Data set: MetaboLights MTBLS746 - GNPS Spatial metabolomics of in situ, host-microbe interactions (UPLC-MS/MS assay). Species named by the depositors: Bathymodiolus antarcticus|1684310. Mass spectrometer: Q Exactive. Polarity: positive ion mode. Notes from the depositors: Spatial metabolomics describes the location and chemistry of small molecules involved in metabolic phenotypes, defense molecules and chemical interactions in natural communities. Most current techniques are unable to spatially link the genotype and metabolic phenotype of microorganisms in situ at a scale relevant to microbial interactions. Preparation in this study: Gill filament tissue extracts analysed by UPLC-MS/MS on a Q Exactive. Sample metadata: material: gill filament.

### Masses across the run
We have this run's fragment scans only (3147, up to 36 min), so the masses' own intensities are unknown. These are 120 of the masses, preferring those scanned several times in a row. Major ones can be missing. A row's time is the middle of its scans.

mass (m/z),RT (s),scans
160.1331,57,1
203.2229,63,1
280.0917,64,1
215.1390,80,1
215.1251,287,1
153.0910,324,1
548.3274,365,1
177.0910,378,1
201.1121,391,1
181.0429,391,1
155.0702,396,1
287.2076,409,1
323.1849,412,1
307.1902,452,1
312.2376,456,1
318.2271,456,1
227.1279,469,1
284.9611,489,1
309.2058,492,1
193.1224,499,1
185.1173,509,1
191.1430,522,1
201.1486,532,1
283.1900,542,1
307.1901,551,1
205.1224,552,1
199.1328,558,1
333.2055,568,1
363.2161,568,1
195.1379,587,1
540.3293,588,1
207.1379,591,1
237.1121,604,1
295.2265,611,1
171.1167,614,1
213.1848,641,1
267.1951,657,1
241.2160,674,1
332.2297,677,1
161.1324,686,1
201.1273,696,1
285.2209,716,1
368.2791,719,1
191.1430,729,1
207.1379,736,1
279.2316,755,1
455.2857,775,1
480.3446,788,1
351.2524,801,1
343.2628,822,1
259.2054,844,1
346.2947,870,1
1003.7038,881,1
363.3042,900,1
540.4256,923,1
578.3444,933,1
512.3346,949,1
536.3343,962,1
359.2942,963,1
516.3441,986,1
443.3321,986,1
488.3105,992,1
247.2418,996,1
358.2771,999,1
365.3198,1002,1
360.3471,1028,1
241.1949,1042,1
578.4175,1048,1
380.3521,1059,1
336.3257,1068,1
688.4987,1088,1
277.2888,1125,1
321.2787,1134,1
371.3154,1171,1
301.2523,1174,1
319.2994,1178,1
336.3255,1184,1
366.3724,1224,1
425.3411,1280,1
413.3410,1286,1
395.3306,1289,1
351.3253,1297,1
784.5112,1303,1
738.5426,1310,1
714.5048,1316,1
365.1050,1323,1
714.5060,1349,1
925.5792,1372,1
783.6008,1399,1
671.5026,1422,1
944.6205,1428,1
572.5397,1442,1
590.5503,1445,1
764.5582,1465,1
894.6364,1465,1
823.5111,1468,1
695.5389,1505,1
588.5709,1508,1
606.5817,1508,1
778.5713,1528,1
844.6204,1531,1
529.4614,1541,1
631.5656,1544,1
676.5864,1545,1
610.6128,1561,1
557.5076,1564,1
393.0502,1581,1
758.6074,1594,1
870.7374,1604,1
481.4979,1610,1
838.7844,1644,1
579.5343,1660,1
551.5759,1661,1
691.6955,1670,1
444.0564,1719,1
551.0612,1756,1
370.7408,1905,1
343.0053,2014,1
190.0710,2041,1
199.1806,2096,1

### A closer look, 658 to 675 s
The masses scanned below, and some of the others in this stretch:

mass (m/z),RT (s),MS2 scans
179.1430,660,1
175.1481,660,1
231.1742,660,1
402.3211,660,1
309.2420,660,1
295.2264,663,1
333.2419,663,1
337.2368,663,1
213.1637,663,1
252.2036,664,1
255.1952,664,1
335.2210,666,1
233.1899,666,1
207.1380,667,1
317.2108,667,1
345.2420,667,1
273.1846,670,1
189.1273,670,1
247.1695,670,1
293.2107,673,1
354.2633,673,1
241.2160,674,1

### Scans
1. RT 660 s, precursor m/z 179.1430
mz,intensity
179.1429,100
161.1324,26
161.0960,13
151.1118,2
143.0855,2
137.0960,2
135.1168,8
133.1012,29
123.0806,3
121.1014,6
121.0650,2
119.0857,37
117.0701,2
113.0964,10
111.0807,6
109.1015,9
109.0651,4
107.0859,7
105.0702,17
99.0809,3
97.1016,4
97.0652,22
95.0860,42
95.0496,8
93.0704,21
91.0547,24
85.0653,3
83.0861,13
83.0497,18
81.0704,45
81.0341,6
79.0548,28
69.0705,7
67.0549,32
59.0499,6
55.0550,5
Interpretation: The ion is C12H19O+. Estimated probability 1.00.

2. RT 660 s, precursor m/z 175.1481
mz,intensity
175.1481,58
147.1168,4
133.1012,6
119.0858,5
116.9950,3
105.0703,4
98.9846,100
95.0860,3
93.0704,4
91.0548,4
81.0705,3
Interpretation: The ion is C13H19+. Some main peaks are unassigned, so the spectrum may be mixed.

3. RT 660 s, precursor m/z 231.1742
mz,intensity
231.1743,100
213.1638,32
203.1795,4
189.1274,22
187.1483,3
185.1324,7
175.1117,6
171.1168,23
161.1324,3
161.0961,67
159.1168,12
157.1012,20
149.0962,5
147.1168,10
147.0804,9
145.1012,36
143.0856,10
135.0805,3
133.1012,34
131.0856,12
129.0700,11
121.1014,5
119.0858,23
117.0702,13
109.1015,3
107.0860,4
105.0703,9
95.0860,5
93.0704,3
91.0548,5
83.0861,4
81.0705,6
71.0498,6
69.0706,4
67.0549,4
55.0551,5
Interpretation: The ion is C16H23O+. Estimated probability 1.00.

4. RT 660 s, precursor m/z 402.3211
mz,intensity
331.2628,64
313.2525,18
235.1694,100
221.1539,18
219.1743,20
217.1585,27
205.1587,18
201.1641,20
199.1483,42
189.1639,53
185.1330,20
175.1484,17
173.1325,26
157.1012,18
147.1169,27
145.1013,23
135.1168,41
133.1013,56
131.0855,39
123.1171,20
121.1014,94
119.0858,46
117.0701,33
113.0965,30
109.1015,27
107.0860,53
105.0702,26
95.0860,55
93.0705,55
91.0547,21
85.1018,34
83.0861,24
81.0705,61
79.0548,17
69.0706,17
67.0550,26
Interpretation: By mass alone: 133.1013 C10H13+, 107.0860 C8H11+, 95.0860 C7H11+, 93.0705 C7H9+, 81.0705 C6H9+.

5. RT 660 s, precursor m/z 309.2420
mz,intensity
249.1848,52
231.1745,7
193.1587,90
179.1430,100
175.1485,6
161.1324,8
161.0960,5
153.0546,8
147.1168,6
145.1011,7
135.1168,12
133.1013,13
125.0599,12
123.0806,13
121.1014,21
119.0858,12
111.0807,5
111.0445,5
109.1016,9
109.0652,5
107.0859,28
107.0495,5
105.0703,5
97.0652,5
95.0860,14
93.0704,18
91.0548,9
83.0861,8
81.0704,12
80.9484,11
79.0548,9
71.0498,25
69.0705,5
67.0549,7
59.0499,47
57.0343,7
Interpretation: Assigned product ions: 249.1848 C16H25O2+, 193.1587 C13H21O+, 179.1430 C12H19O+, 107.0859 C8H11+, 71.0498 C4H7O+, 59.0499 C3H7O+. Likely formula C19H32O3 ([M+H]+, ion C19H33O3+). Estimated probability 0.82.

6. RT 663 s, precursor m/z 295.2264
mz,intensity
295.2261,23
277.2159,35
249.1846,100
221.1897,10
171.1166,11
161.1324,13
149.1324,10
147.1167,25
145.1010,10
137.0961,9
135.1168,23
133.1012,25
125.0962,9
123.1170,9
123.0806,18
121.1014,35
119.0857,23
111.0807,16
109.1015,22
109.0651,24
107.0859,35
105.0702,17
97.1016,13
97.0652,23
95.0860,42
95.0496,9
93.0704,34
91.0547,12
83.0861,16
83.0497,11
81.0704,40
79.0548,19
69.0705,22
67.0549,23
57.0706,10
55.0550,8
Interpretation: The ion is C18H31O3+. Estimated probability 1.00.

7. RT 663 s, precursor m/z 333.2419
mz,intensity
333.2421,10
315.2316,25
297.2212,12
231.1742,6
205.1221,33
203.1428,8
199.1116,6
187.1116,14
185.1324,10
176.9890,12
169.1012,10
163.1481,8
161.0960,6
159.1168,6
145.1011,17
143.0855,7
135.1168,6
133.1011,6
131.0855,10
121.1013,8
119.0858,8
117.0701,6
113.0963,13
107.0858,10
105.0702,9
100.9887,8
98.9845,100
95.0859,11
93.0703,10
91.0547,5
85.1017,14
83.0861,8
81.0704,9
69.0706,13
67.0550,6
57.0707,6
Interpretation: Assigned product ions: 205.1221 C13H17O2+, 145.1011 C11H13+. The ion is C21H33O3+. Estimated probability 0.98.

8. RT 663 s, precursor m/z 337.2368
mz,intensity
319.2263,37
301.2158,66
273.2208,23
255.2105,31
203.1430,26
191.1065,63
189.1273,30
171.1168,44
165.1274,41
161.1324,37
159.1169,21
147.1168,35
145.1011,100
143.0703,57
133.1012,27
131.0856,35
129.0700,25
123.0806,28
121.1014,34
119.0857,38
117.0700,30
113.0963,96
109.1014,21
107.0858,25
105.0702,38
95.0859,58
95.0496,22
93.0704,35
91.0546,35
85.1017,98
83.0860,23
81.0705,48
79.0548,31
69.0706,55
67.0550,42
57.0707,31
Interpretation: Assigned ions: 191.1065 C12H15O2+, 145.1011 C11H13+, 113.0963 C7H13O+, 85.1017 C6H13+. The ion is C20H33O4+. Estimated probability 1.00.
Candidates for C20H32O4 [M+H]+, with the chance of each:
- 6-[2-oxo-5-(3-oxonon-1-enyl)cyclopentyl]hexanoic acid, CCCCCCC(=O)C=CC1CCC(=O)C1CCCCCC(=O)O, p=0.28
- CCCCCC(O)C=CC1=C(CCCCCCC(=O)O)CCC1=O, p=0.04
- 7-[2-oxo-5-(3-oxooct-1-enyl)cyclopentyl]heptanoic acid, CCCCCC(=O)C=CC1CCC(=O)C1CCCCCCC(=O)O (in silico), p=0.03
- something else, p=0.65

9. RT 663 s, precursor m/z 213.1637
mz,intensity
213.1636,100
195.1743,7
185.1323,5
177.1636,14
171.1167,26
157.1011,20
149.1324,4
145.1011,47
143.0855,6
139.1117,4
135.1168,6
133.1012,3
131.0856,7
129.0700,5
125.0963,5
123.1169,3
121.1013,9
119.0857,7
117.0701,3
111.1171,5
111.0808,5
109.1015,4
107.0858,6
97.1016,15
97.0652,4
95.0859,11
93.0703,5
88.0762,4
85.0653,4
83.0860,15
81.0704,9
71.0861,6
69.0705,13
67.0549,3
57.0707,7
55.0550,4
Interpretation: The ion is C16H21+. Estimated probability 0.95.

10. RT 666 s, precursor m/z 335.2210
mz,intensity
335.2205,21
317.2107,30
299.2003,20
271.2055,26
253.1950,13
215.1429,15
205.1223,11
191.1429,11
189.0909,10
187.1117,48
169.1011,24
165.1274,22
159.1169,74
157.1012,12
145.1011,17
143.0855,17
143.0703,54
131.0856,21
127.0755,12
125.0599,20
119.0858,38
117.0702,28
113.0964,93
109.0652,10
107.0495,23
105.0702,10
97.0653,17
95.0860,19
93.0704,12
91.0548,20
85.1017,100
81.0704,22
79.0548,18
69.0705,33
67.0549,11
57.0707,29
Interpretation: Fragment formulas: 187.1117 C13H15O+, 159.1169 C12H15+, 143.0703 C7H11O3+, 119.0858 C9H11+, 113.0964 C7H13O+, 85.1017 C6H13+. The ion is C20H31O4+. Estimated probability 1.00.

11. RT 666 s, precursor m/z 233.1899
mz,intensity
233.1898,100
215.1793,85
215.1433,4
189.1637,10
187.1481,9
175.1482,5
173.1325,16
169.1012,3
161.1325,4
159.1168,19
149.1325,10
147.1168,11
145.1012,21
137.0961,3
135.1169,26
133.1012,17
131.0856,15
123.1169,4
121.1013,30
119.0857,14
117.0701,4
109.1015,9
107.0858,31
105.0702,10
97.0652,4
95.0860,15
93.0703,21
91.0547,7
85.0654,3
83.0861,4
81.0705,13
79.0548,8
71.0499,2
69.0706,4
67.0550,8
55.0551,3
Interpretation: The ion is C16H25O+. Estimated probability 1.00.

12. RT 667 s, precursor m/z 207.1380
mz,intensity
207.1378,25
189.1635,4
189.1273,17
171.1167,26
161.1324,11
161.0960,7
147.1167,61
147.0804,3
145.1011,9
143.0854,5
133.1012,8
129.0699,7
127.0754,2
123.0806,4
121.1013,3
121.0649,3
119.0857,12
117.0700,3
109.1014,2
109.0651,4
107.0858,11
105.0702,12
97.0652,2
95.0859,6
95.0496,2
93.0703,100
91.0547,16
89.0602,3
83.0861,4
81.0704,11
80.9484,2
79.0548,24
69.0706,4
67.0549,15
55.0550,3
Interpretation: The ion is C13H19O2+. Estimated probability 1.00.

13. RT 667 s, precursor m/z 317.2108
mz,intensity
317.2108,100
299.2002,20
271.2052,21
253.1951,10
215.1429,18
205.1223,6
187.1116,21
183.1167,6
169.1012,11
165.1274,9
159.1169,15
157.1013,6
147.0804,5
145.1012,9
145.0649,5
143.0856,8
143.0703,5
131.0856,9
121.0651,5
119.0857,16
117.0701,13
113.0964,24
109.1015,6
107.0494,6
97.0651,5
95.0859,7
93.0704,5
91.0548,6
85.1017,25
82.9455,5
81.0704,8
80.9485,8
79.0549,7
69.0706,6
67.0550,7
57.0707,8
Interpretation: The ion is C20H29O3+. Estimated probability 1.00.

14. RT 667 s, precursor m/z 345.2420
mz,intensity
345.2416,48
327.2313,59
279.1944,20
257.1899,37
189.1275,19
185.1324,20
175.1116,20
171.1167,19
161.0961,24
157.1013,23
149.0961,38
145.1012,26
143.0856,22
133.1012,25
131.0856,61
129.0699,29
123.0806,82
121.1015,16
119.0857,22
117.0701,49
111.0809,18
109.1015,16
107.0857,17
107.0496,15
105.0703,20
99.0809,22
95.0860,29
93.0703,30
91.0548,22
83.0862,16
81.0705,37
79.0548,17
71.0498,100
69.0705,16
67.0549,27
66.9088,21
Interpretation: Assigned product ions: 149.0961 C10H13O+, 131.0856 C10H11+, 123.0806 C8H11O+, 117.0701 C9H9+, 81.0705 C6H9+, 71.0498 C4H7O+. The ion is C22H33O3+. Estimated probability 0.99.

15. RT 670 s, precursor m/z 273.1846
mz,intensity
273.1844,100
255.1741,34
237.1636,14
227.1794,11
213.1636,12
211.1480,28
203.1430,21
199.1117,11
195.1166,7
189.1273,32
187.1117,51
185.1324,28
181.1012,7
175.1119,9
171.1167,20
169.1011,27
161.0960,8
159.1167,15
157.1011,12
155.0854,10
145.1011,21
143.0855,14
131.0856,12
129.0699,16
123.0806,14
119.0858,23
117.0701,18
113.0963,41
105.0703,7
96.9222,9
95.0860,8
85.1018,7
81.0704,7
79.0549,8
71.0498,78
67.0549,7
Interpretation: The ion is C18H25O2+. Estimated probability 0.99.

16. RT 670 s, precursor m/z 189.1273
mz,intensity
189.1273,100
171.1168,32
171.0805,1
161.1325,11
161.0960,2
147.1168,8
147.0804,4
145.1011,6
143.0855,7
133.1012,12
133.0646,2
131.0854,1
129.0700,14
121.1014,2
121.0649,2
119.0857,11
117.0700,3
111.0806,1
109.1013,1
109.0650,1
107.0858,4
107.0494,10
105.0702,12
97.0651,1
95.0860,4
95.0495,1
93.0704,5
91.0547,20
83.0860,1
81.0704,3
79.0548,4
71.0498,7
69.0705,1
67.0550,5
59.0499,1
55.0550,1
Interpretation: The ion is C13H17O+. Estimated probability 1.00.

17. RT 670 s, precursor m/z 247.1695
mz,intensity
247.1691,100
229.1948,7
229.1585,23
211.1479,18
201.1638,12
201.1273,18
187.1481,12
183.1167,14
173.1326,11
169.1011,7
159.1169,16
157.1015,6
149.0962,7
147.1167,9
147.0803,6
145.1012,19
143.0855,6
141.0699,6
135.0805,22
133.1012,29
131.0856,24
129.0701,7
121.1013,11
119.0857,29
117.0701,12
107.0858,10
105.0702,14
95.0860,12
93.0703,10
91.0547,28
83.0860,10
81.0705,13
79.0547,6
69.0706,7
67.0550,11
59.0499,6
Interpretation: Fragments: 133.1012 C10H13+, 131.0856 C10H11+, 119.0857 C9H11+, 91.0547 C7H7+. The ion is C16H23O2+. Estimated probability 1.00.

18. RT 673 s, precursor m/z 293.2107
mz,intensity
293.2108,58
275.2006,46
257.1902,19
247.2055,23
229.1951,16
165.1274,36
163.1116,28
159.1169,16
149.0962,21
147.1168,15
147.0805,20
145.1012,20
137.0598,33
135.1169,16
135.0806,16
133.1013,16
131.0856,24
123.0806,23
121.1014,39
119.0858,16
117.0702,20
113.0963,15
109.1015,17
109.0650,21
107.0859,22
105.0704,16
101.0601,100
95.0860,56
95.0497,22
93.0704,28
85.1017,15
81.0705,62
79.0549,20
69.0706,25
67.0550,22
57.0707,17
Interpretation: The ion is C18H29O3+. Estimated probability 1.00.

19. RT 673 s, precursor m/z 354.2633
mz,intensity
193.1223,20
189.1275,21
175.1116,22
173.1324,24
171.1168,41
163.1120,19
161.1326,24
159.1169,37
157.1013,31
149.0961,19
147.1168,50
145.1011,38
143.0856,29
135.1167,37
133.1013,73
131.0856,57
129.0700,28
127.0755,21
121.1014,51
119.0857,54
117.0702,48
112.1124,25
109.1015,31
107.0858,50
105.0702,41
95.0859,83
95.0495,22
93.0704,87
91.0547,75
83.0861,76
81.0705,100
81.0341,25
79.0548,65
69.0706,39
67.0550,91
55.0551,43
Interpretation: The ion is C20H36NO4+. Estimated probability 1.00.

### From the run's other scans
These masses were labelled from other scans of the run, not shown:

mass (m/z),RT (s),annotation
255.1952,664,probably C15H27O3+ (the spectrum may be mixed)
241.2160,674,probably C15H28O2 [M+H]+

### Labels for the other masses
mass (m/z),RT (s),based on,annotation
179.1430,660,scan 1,C12H19O+
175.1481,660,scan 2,probably C13H19+ (the spectrum may be mixed)
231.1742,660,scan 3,C16H23O+
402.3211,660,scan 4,no label
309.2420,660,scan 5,probably C19H32O3 [M+H]+
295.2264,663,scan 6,C18H31O3+
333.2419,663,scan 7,C21H33O3+
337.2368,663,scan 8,C20H33O4+
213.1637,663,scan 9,C16H21+
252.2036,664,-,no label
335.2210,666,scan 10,C20H31O4+
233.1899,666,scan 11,C16H25O+
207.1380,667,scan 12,C13H19O2+
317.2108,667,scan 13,C20H29O3+
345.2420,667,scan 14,C22H33O3+
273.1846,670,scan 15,C18H25O2+
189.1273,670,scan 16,C13H17O+
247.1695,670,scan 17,C16H23O2+
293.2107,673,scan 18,C18H29O3+
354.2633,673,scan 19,C20H36NO4+